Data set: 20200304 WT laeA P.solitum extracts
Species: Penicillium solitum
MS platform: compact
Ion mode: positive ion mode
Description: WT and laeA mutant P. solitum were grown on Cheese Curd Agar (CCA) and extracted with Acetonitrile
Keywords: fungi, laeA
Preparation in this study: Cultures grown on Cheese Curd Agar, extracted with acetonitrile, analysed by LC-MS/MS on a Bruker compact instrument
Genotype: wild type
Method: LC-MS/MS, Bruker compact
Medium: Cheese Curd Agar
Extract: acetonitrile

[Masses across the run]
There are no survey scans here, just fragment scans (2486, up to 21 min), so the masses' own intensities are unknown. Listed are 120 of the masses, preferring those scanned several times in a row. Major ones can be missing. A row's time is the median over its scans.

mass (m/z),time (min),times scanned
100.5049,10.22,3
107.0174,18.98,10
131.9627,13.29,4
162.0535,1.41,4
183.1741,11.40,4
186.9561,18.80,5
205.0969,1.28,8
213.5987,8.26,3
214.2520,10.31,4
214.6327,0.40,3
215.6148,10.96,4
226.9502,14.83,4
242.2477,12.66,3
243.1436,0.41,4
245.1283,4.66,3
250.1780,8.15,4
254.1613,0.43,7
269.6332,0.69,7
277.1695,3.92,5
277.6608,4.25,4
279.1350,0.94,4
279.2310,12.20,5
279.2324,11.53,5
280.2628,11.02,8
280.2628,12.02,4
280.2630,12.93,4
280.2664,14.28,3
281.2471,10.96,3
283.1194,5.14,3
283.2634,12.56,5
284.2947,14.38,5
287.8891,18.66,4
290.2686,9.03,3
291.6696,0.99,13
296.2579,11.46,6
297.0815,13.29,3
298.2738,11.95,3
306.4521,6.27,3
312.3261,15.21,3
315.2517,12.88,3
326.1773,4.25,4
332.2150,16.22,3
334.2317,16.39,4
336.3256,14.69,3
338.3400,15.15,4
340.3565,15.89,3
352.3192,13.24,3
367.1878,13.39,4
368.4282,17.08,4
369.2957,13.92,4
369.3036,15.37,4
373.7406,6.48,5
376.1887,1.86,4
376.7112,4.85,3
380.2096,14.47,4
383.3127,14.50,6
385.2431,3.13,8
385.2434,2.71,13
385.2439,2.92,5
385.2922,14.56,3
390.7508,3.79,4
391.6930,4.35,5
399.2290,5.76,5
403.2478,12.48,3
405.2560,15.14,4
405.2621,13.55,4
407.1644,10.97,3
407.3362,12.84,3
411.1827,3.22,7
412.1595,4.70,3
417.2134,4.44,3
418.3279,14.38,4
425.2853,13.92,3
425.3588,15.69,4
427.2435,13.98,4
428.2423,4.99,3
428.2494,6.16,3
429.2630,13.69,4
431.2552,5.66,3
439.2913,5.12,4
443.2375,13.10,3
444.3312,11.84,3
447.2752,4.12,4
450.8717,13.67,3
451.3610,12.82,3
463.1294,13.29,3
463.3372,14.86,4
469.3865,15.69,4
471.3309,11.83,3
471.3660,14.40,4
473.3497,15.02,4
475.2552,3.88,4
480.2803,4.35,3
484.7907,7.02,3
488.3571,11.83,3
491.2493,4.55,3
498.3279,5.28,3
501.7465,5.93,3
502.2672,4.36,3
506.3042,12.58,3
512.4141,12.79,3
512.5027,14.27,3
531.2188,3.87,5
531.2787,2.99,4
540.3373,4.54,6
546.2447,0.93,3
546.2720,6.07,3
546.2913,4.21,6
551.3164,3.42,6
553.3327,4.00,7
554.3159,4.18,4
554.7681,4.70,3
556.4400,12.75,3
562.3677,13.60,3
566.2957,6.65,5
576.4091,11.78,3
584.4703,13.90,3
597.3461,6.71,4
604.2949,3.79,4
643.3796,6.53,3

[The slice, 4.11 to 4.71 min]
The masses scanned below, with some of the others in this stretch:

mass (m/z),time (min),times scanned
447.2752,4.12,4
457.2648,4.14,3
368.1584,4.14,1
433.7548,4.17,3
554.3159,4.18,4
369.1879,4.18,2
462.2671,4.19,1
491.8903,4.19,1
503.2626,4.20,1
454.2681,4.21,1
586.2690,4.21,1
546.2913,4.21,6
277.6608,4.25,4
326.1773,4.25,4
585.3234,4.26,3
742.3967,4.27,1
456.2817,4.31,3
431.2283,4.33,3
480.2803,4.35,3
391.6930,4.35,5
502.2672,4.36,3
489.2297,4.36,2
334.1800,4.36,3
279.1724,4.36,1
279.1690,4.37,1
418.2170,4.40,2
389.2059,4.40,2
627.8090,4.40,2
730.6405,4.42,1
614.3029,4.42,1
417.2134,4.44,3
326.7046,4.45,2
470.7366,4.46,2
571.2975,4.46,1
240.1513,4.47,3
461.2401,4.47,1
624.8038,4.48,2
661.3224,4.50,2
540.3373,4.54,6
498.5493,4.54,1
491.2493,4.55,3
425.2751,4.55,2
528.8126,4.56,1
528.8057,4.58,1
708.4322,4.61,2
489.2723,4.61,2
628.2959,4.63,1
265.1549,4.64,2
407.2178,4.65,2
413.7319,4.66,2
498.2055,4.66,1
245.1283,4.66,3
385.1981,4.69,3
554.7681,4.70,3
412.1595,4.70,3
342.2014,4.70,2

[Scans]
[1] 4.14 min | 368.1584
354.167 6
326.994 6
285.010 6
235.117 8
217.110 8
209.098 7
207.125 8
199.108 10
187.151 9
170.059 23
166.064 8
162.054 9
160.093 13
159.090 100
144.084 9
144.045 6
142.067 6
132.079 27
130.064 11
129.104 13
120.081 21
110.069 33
Likely formula C20H21N3O4 ([M+H]+, ion C20H22N3O4+). (p = 0.74). Class: Carboxylic acids and derivatives.
Peak formulas, by exact mass: 209.098 C15H13O+ (C5H9N3O3 lost) | 199.108 C9H15N2O3+ (C11H7NO lost) | 170.059 C11H8NO+ (C9H14N2O3 lost) | 166.064 C12H8N+ | 162.054 C9H8NO2+ | 144.045 C9H6NO+ | 130.064 C9H8N+ | 129.104 C6H13N2O+ | 120.081 C8H10N+
Ranked candidates for C20H21N3O4 [M+H]+: Tryptophyltyrosine, NC(Cc1c[nH]c2ccccc12)C(=O)NC(Cc1ccc(O)cc1)C(=O)O, p=45% | NC(Cc1ccc(OC(=O)C(N)Cc2c[nH]c3ccccc23)cc1)C(=O)O, p=4% | YW dipeptide, NC(Cc1ccc(O)cc1)C(=O)NC(Cc1c[nH]c2ccccc12)C(=O)O, p=4% | other, p=47%

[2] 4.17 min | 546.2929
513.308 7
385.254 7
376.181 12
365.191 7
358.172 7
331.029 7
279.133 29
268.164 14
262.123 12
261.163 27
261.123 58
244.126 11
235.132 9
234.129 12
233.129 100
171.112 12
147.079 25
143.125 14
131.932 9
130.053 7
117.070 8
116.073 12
[M+H]+ of C27H39N5O7; a weak lead is CC(N)C(=O)NC(C(=O)N1CCCC1C(=O)NC(Cc1ccc(O)cc1)C(=O)N1CCCC1C(=O)O)C(C)C or something close to it. (p = 0.58). Class: Polypeptides. A better scan would help confirm this.
Peak formulas, by exact mass: 376.181 C14H26N5O7+ (C13H14 lost) | 358.172 C14H24N5O6+ (C13H16O lost) | 262.123 C18H16NO+ | 261.123 C14H17N2O3+ | 244.126 C5H18N5O6+ | 233.129 C13H17N2O2+ | 117.070 C9H9+

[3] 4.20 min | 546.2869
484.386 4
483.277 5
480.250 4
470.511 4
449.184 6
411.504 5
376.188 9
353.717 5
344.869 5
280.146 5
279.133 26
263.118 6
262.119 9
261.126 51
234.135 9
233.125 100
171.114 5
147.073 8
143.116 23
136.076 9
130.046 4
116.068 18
[M+H]+ of C27H39N5O7; a weak lead is CC(N)C(=O)NC(C(=O)N1CCCC1C(=O)NC(Cc1ccc(O)cc1)C(=O)N1CCCC1C(=O)O)C(C)C or something close to it. (p = 0.57). Class: Polypeptides. A better scan would help confirm this.
Peak formulas, by exact mass: 280.146 C17H18N3O+ | 263.118 C17H15N2O+ | 262.119 C13H16N3O3+ | 233.125 C8H17N4O4+ | 171.114 C8H15N2O2+ | 136.076 C8H10NO+

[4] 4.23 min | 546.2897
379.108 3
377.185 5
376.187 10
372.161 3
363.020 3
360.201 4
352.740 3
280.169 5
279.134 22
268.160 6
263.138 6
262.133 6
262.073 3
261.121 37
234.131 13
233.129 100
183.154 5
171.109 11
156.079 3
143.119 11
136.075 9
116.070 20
[M+H]+ of C27H39N5O7; a weak lead is CC(N)C(=O)NC(C(=O)N1CCCC1C(=O)NC(Cc1ccc(O)cc1)C(=O)N1CCCC1C(=O)O)C(C)C or something close to it. (p = 0.60).
Peak formulas, by exact mass: 377.185 C18H25N4O5+ (C9H15NO2 lost) | 279.134 C14H19N2O4+ | 268.160 C8H22N5O5+ | 263.138 C14H19N2O3+ | 233.129 C13H17N2O2+ | 143.119 C7H15N2O+ | 136.075 C8H10NO+ | 116.070 C5H10NO2+

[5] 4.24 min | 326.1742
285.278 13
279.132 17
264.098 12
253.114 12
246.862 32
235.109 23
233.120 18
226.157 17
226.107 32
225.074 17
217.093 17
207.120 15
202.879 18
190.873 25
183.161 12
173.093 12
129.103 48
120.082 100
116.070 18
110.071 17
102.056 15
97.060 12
Tentative composition C20H24NO3+. Some main peaks are unassigned, so the spectrum may be mixed.

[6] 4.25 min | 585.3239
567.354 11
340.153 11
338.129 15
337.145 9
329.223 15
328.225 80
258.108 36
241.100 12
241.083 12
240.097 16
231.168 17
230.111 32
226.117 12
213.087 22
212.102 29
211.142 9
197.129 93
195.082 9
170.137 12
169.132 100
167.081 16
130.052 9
Likely formula C26H44N6O9 ([M+H]+, ion C26H45N6O9+). (p = 0.89). Class: Carboxylic acids and derivatives.
Peak formulas, by exact mass: 340.153 C15H22N3O6+ | 338.129 C10H20N5O8+ | 258.108 C10H16N3O5+ | 231.168 C11H23N2O3+ | 212.102 C9H14N3O3+ | 197.129 C10H17N2O2+ | 167.081 C8H11N2O2+
Ranked candidates for C26H44N6O9 [M+H]+: CC(C)CC(NC(=O)C(NC(=O)C1CCCN1C(=O)C(CCC(=O)O)NC(=O)C(N)CCC(N)=O)C(C)C)C(=O)O, p=33% | other, p=67%

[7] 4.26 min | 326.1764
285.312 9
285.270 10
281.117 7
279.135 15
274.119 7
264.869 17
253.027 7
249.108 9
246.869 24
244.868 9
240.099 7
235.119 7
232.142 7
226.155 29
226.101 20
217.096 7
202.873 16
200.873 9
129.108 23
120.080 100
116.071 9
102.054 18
Tentative composition C20H24NO3+. A better scan would help confirm this. (p = 0.77).
Peak formulas, by exact mass: 281.117 C18H17O3+ (C2H7N lost) | 279.135 C19H19O2+ (CH5NO lost) | 120.080 C8H10N+ | 116.071 C5H10NO2+ | 102.054 C4H8NO2+

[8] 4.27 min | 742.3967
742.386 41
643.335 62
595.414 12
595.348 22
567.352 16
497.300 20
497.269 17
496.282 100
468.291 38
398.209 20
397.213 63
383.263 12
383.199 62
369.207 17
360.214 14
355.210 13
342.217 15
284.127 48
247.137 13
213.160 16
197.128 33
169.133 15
Likely formula C33H55N7O12 ([M+H]+, ion C33H56N7O12+). (p = 0.74).
Peak formulas, by exact mass: 643.335 C28H47N6O11+ (C5H9NO lost) | 247.137 C9H19N4O4+ | 213.160 C11H21N2O2+ | 197.128 C10H17N2O2+ | 169.133 C9H17N2O+
Ranked candidates for C33H55N7O12 [M+H]+: CCC(C)C(NC(=O)C(CCC(=O)O)NC(=O)CNC(=O)C1CCCN1C(=O)C(N)C(C)C)C(=O)NC(C(=O)NC(CCC(=O)O)C(=O)O)C(C)C, p=38% | other, p=62%

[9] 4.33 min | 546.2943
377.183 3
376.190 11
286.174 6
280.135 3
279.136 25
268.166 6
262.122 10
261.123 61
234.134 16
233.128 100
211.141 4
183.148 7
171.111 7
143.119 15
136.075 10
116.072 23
[M+H]+ of C27H39N5O7; a weak lead is CC(N)C(=O)NC(C(=O)N1CCCC1C(=O)NC(Cc1ccc(O)cc1)C(=O)N1CCCC1C(=O)O)C(C)C or something close to it. (p = 0.62).
Peak formulas, by exact mass: 268.166 C13H22N3O3+ | 262.122 C18H16NO+ | 261.123 C14H17N2O3+ | 233.128 C13H17N2O2+ | 183.148 C10H19N2O+ | 143.119 C7H15N2O+ | 136.075 C8H10NO+ | 116.072 C5H10NO2+

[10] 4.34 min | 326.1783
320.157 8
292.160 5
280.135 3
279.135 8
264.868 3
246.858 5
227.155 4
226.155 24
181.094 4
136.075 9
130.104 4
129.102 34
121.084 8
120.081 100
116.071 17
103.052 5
Likely the lipid FA 11:4 amide of phenylalanine (C20H23NO3, [M+H]+). (p = 0.74).
Peak formulas, by exact mass: 279.135 C19H19O2+ (CH5NO lost) | 136.075 C8H10NO+ (C12H14O2 lost) | 120.081 C8H10N+ | 116.071 C5H10NO2+

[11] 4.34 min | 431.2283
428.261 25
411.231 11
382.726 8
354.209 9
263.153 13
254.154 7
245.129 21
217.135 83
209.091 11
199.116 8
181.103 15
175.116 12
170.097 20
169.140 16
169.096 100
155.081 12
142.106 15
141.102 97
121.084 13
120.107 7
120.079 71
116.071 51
Tentative composition C22H31N4O5+. (p = 0.57).
Peak formulas, by exact mass: 254.154 C17H20NO+ (C5H11N3O4 lost) | 245.129 C14H17N2O2+ (C8H14N2O3 lost) | 217.135 C13H17N2O+ | 209.091 C10H13N2O3+ | 181.103 C14H13+ | 169.096 C8H13N2O2+ | 155.081 C7H11N2O2+ | 141.102 C7H13N2O+ | 120.079 C8H10N+ | 116.071 C5H10NO2+

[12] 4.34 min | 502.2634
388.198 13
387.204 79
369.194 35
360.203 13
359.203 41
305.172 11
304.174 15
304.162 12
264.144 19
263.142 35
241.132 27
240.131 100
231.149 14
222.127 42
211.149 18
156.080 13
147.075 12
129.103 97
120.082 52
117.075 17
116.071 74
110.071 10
Likely formula C25H35N5O6 ([M+H]+, ion C25H36N5O6+). (p = 0.86).
Peak formulas, by exact mass: 387.204 C20H27N4O4+ (C5H9NO2 lost) | 369.194 C20H25N4O3+ (C5H11NO3 lost) | 240.131 C6H18N5O5+ | 231.149 C14H19N2O+ | 222.127 C16H16N+ | 211.149 C16H19+ | 156.080 C11H10N+ | 129.103 C6H13N2O+ | 120.082 C8H10N+ | 116.071 C5H10NO2+ | 110.071 C5H8N3+
Ranked candidates for C25H35N5O6 [M+H]+: NCCCCC(NC(=O)C1CCC(=O)N1)C(=O)NC(Cc1ccccc1)C(=O)N1CCCC1C(=O)O (in silico), p=20% | other, p=80%

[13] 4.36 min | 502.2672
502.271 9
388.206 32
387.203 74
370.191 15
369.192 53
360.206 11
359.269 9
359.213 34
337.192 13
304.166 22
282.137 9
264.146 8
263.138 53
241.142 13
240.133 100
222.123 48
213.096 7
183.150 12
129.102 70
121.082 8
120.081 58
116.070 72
Likely formula C25H35N5O6 ([M+H]+, ion C25H36N5O6+). (p = 0.87).
Peak formulas, by exact mass: 502.271 precursor | 387.203 C20H27N4O4+ (C5H9NO2 lost) | 369.192 C20H25N4O3+ (C5H11NO3 lost) | 359.269 C22H35N2O2+ (C3HN3O4 lost) | 359.213 C24H27N2O+ | 337.192 C21H25N2O2+ (C4H11N3O4 lost) | 304.166 C16H22N3O3+ (C9H14N2O3 lost) | 222.123 C11H16N3O2+ | 183.150 C10H19N2O+ | 129.102 C6H13N2O+ | 120.081 C8H10N+ | 116.070 C5H10NO2+
Ranked candidates for C25H35N5O6 [M+H]+: NCCCCC(NC(=O)C1CCC(=O)N1)C(=O)NC(Cc1ccccc1)C(=O)N1CCCC1C(=O)O (in silico), p=20% | other, p=80%

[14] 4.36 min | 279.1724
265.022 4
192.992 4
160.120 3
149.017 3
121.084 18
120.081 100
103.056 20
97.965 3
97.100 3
[M+H]+ of C15H22N2O3; a weak lead is 2-[[(2S)-2-amino-3-phenylpropanoyl]amino]hexanoic acid, CCCCC(NC(=O)C(N)Cc1ccccc1)C(=O)O or something close to it. (p = 0.52). Class: Carboxylic acids and derivatives. A better scan would help confirm this.
Peak formulas, by exact mass: 120.081 C8H10N+ (C7H13NO3 lost) | 103.056 C8H7+ (C7H16N2O3 lost)

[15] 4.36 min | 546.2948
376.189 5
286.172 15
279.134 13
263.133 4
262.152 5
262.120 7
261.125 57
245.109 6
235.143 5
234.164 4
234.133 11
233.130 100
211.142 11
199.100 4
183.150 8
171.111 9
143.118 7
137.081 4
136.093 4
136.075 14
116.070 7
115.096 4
Likely formula C27H39N5O7 ([M+H]+, ion C27H40N5O7+). (p = 0.84).
Peak formulas, by exact mass: 286.172 C8H24N5O6+ | 279.134 C14H19N2O4+ | 183.150 C10H19N2O+ | 143.118 C7H15N2O+ | 136.075 C8H10NO+ | 116.070 C5H10NO2+

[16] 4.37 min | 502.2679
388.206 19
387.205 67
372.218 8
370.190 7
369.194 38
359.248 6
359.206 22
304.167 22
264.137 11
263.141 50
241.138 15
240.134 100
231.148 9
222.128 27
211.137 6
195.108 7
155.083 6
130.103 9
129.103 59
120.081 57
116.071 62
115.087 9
Likely formula C25H35N5O6 ([M+H]+, ion C25H36N5O6+). (p = 0.89).
Peak formulas, by exact mass: 387.205 C20H27N4O4+ (C5H9NO2 lost) | 369.194 C20H25N4O3+ (C5H11NO3 lost) | 359.248 C20H31N4O2+ (C5H5NO4 lost) | 359.206 C19H27N4O3+ (C6H9NO3 lost) | 240.134 C11H18N3O3+ | 222.128 C16H16N+ | 195.108 C5H15N4O4+ | 155.083 C7H11N2O2+ | 129.103 C6H13N2O+ | 120.081 C8H10N+ | 116.071 C5H10NO2+ | 115.087 C5H11N2O+
Ranked candidates for C25H35N5O6 [M+H]+: NCCCCC(NC(=O)C1CCC(=O)N1)C(=O)NC(Cc1ccccc1)C(=O)N1CCCC1C(=O)O (in silico), p=20% | other, p=80%

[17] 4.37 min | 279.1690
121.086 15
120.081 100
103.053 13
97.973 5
[M+H]+ of C15H22N2O3; a weak lead is 2-[[(2S)-2-amino-3-phenylpropanoyl]amino]hexanoic acid, CCCCC(NC(=O)C(N)Cc1ccccc1)C(=O)O or something close to it. (p = 0.52). Class: Carboxylic acids and derivatives.
Peak formulas, by exact mass: 120.081 C8H10N+ (C7H13NO3 lost) | 103.053 C8H7+ (C7H16N2O3 lost)

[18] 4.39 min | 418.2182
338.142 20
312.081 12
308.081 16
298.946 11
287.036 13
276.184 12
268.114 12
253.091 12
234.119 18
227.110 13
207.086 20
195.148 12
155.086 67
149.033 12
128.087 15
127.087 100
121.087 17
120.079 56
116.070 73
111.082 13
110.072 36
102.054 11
Likely formula C21H28N4O5 ([M+H]+, ion C21H29N4O5+). The selected precursor is its M+1 isotope peak. (p = 0.80)

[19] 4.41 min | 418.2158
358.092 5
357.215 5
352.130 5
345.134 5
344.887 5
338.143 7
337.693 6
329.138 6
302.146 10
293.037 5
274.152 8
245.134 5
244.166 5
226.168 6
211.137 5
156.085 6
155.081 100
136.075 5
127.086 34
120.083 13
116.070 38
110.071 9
Likely formula C21H28N4O5 ([M+H]+, ion C21H29N4O5+). (p = 0.86) Class: Polypeptides. The selected precursor is its M+1 isotope peak.

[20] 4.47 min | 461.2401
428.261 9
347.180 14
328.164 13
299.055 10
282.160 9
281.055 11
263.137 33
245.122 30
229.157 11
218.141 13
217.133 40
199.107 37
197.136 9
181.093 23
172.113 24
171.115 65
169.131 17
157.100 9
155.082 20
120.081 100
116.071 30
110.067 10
Tentative composition C23H33N4O6+. (p = 0.57).
Peak formulas, by exact mass: 328.164 C18H22N3O3+ (C5H11NO3 lost) | 282.160 C17H20N3O+ (C6H13NO5 lost) | 245.122 C9H17N4O4+ | 217.133 C13H17N2O+ | 199.107 C9H15N2O3+ | 181.093 C4H13N4O4+ | 172.113 C12H14N+ | 157.100 C12H13+ | 155.082 C7H11N2O2+ | 120.081 C8H10N+ | 116.071 C5H10NO2+
Ranked candidates for C23H32N4O6 [M+H]+: CC(NC(C(=O)O)C1CCCN1C(=O)C(N)Cc1ccccc1)C(=O)N1CCCC1C(=O)O, p=16% | CC(O)C(NC(=O)C1CCCN1)C(=O)NC(Cc1ccccc1)C(=O)N1CCCC1C(=O)O (in silico), p=8% | other, p=76%

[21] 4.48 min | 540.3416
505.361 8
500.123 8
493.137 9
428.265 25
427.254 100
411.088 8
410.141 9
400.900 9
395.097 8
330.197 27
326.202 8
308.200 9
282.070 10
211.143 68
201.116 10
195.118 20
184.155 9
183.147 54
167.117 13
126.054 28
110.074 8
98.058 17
Tentative composition C26H46N5O7+. (p = 0.57).
Peak formulas, by exact mass: 330.197 C10H28N5O7+ | 326.202 C11H28N5O6+ | 308.200 C16H26N3O3+ | 282.070 C11H12N3O6+ | 195.118 C15H15+ | 184.155 C8H18N5+ | 126.054 C6H8NO2+
Ranked candidates for C26H45N5O7 [M+H]+: CCC(C)C(N)C(=O)N1CCCC1C(=O)N1CCCC1C(=O)NC(C(=O)NC(C(=O)O)C(C)O)C(C)CC (in silico), p=11% | CCC(C)C(N)C(=O)N1CCCC1C(=O)N1CCCC1C(=O)NC(CC(C)C)C(=O)NC(C(=O)O)C(C)O, p=3% | other, p=86%

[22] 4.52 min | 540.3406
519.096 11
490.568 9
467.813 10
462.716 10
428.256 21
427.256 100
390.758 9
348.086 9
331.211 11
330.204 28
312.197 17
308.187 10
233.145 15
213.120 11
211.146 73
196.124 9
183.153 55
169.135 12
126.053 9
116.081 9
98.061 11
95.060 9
Tentative composition C26H46N5O7+. (p = 0.57).
Peak formulas, by exact mass: 428.256 C24H34N3O4+ | 308.187 C17H26NO4+ | 213.120 C5H17N4O5+ | 211.146 C11H19N2O2+ | 169.135 C9H17N2O+ | 116.081 C4H10N3O+ | 98.061 C5H8NO+ | 95.060 C5H7N2+

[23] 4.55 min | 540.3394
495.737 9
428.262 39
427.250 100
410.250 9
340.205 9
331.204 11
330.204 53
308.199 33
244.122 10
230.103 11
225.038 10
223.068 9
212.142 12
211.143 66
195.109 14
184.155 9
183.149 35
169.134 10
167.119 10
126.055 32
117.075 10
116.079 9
Tentative composition C26H46N5O7+. (p = 0.57).
Peak formulas, by exact mass: 340.205 C13H30N3O7+ | 308.199 C16H26N3O3+ | 244.122 C12H14N5O+ | 225.038 C10H9O6+ | 223.068 C5H11N4O6+ | 212.142 C15H18N+ | 211.143 C11H19N2O2+ | 195.109 C5H15N4O4+ | 183.149 C10H19N2O+ | 169.134 C9H17N2O+ | 167.119 C9H15N2O+ | 126.055 C6H8NO2+
Ranked candidates for C26H45N5O7 [M+H]+: CCC(C)C(N)C(=O)N1CCCC1C(=O)N1CCCC1C(=O)NC(C(=O)NC(C(=O)O)C(C)O)C(C)CC (in silico), p=13% | CCC(C)C(N)C(=O)N1CCCC1C(=O)N1CCCC1C(=O)NC(CC(C)C)C(=O)NC(C(=O)O)C(C)O, p=3% | other, p=84%

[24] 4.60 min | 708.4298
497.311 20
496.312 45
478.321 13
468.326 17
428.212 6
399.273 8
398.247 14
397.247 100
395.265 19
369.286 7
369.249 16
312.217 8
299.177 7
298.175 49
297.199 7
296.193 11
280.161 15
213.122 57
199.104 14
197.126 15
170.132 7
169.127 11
Likely formula C34H57N7O9 ([M+H]+, ion C34H58N7O9+). (p = 0.74).
Peak formulas, by exact mass: 296.193 C10H26N5O5+ | 280.161 C9H22N5O5+ | 213.122 C10H17N2O3+ | 199.104 C4H15N4O5+ | 197.126 C5H17N4O4+
Ranked candidates for C34H57N7O9 [M+H]+: CC(C)C(NC(=O)C(NC(=O)C1CCCN1C(=O)C(N)C(C)O)C(C)C)C(=O)NC(C(=O)N1CCCC1C(=O)N1CCCC1C(=O)O)C(C)C, p=38% | other, p=62%

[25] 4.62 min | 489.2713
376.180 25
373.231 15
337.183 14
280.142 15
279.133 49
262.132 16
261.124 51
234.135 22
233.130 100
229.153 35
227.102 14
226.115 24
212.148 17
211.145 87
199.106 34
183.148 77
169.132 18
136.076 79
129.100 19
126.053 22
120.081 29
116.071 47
[M+H]+ of C25H36N4O6; a weak lead is CC(C)CC(N)C(=O)N1CCCC1C(=O)NC(Cc1ccc(O)cc1)C(=O)N1CCCC1C(=O)O or something close to it. (p = 0.52).
Peak formulas, by exact mass: 373.231 C18H33N2O6+ (C7H4N2 lost) | 262.132 C17H16N3+ | 261.124 C14H17N2O3+ | 229.153 C11H21N2O3+ | 227.102 C10H15N2O4+ | 211.145 C11H19N2O2+ | 183.148 C10H19N2O+ | 136.076 C8H10NO+ | 120.081 C8H10N+ | 116.071 C5H10NO2+
Ranked candidates for C25H36N4O6 [M+H]+: CC(C)CC(N)C(=O)N1CCCC1C(=O)NC(Cc1ccc(O)cc1)C(=O)N1CCCC1C(=O)O, p=34% | CCC(C)C(N)C(=O)N1CCCC1C(=O)NC(Cc1ccc(O)cc1)C(=O)N1CCCC1C(=O)O (in silico), p=6% | other, p=60%

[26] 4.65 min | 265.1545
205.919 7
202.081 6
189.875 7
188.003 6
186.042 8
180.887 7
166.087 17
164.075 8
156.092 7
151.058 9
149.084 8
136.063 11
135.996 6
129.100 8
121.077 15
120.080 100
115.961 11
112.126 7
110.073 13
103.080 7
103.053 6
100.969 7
Tentative composition C14H21N2O3+. (p = 0.57). Class: Carboxylic acids and derivatives.
Peak formulas, by exact mass: 166.087 C9H12NO2+ (C5H9NO lost) | 121.077 C7H9N2+ (C7H12O3 lost) | 120.080 C8H10N+ (C6H11NO3 lost) | 103.053 C8H7+ (C6H14N2O3 lost)

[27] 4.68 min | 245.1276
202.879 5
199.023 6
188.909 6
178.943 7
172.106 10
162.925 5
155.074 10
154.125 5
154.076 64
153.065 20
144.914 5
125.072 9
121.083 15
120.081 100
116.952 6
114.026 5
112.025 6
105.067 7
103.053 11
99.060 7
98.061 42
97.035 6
Likely formula C14H16N2O2 ([M+H]+, ion C14H17N2O2+). (p = 0.88). Class: Carboxylic acids and derivatives.
Peak formulas, by exact mass: 153.065 C7H9N2O2+ (C7H8 lost) | 125.072 C6H9N2O+ (C8H8O lost) | 120.081 C8H10N+ (C6H7NO2 lost) | 105.067 C3H9N2O2+ (C11H8 lost) | 103.053 C8H7+ (C6H10N2O2 lost) | 98.061 C5H8NO+ (C9H9NO lost)
Ranked candidates for C14H16N2O2 [M+H]+: cyclo(L-Phe-D-Pro), O=C1NC(Cc2ccccc2)C(=O)N2CCCC12, p=24% | other, p=76%

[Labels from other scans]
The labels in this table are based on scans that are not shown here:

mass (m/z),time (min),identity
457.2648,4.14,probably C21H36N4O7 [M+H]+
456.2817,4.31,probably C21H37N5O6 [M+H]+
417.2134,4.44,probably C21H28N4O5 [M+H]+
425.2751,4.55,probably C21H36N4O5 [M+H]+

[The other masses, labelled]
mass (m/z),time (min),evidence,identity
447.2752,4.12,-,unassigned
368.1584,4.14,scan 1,probably C20H21N3O4 [M+H]+
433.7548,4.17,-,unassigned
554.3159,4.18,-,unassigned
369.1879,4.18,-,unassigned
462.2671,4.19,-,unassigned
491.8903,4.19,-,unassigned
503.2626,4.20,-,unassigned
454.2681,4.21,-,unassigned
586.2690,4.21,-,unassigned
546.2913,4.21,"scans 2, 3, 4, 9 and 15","tentatively CC(N)C(=O)NC(C(=O)N1CCCC1C(=O)NC(Cc1ccc(O)cc1)C(=O)N1CCCC1C(=O)O)C(C)C or an isomer, C27H39N5O7 [M+H]+"
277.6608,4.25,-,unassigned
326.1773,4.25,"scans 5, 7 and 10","likely FA 11:4 amide of phenylalanine, C20H23NO3 [M+H]+"
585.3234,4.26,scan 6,probably C26H44N6O9 [M+H]+
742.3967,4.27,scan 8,probably C33H55N7O12 [M+H]+
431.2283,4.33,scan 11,tentatively C22H31N4O5+
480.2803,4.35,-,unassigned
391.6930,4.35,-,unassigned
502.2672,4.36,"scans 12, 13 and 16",probably C25H35N5O6 [M+H]+
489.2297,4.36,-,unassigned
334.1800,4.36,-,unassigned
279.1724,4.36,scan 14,"tentatively 2-[[(2S)-2-amino-3-phenylpropanoyl]amino]hexanoic acid or an isomer, C15H22N2O3 [M+H]+"
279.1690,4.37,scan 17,"tentatively 2-[[(2S)-2-amino-3-phenylpropanoyl]amino]hexanoic acid or an isomer, C15H22N2O3 [M+H]+"
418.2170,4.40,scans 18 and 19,perhaps an isotope peak of C21H29N4O5+
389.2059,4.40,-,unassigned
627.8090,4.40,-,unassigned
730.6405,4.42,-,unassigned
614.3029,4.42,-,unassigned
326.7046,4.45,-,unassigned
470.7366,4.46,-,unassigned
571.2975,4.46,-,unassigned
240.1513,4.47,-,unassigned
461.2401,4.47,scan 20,tentatively C23H33N4O6+
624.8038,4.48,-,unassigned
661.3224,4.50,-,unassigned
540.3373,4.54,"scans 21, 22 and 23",tentatively C26H46N5O7+
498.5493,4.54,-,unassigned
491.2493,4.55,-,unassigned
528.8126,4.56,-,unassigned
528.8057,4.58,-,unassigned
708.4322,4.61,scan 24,probably C34H57N7O9 [M+H]+
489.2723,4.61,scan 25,"tentatively CC(C)CC(N)C(=O)N1CCCC1C(=O)NC(Cc1ccc(O)cc1)C(=O)N1CCCC1C(=O)O or an isomer, C25H36N4O6 [M+H]+"
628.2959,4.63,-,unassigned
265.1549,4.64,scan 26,tentatively C14H21N2O3+
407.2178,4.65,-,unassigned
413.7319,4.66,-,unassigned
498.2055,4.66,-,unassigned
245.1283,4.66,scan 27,probably C14H16N2O2 [M+H]+
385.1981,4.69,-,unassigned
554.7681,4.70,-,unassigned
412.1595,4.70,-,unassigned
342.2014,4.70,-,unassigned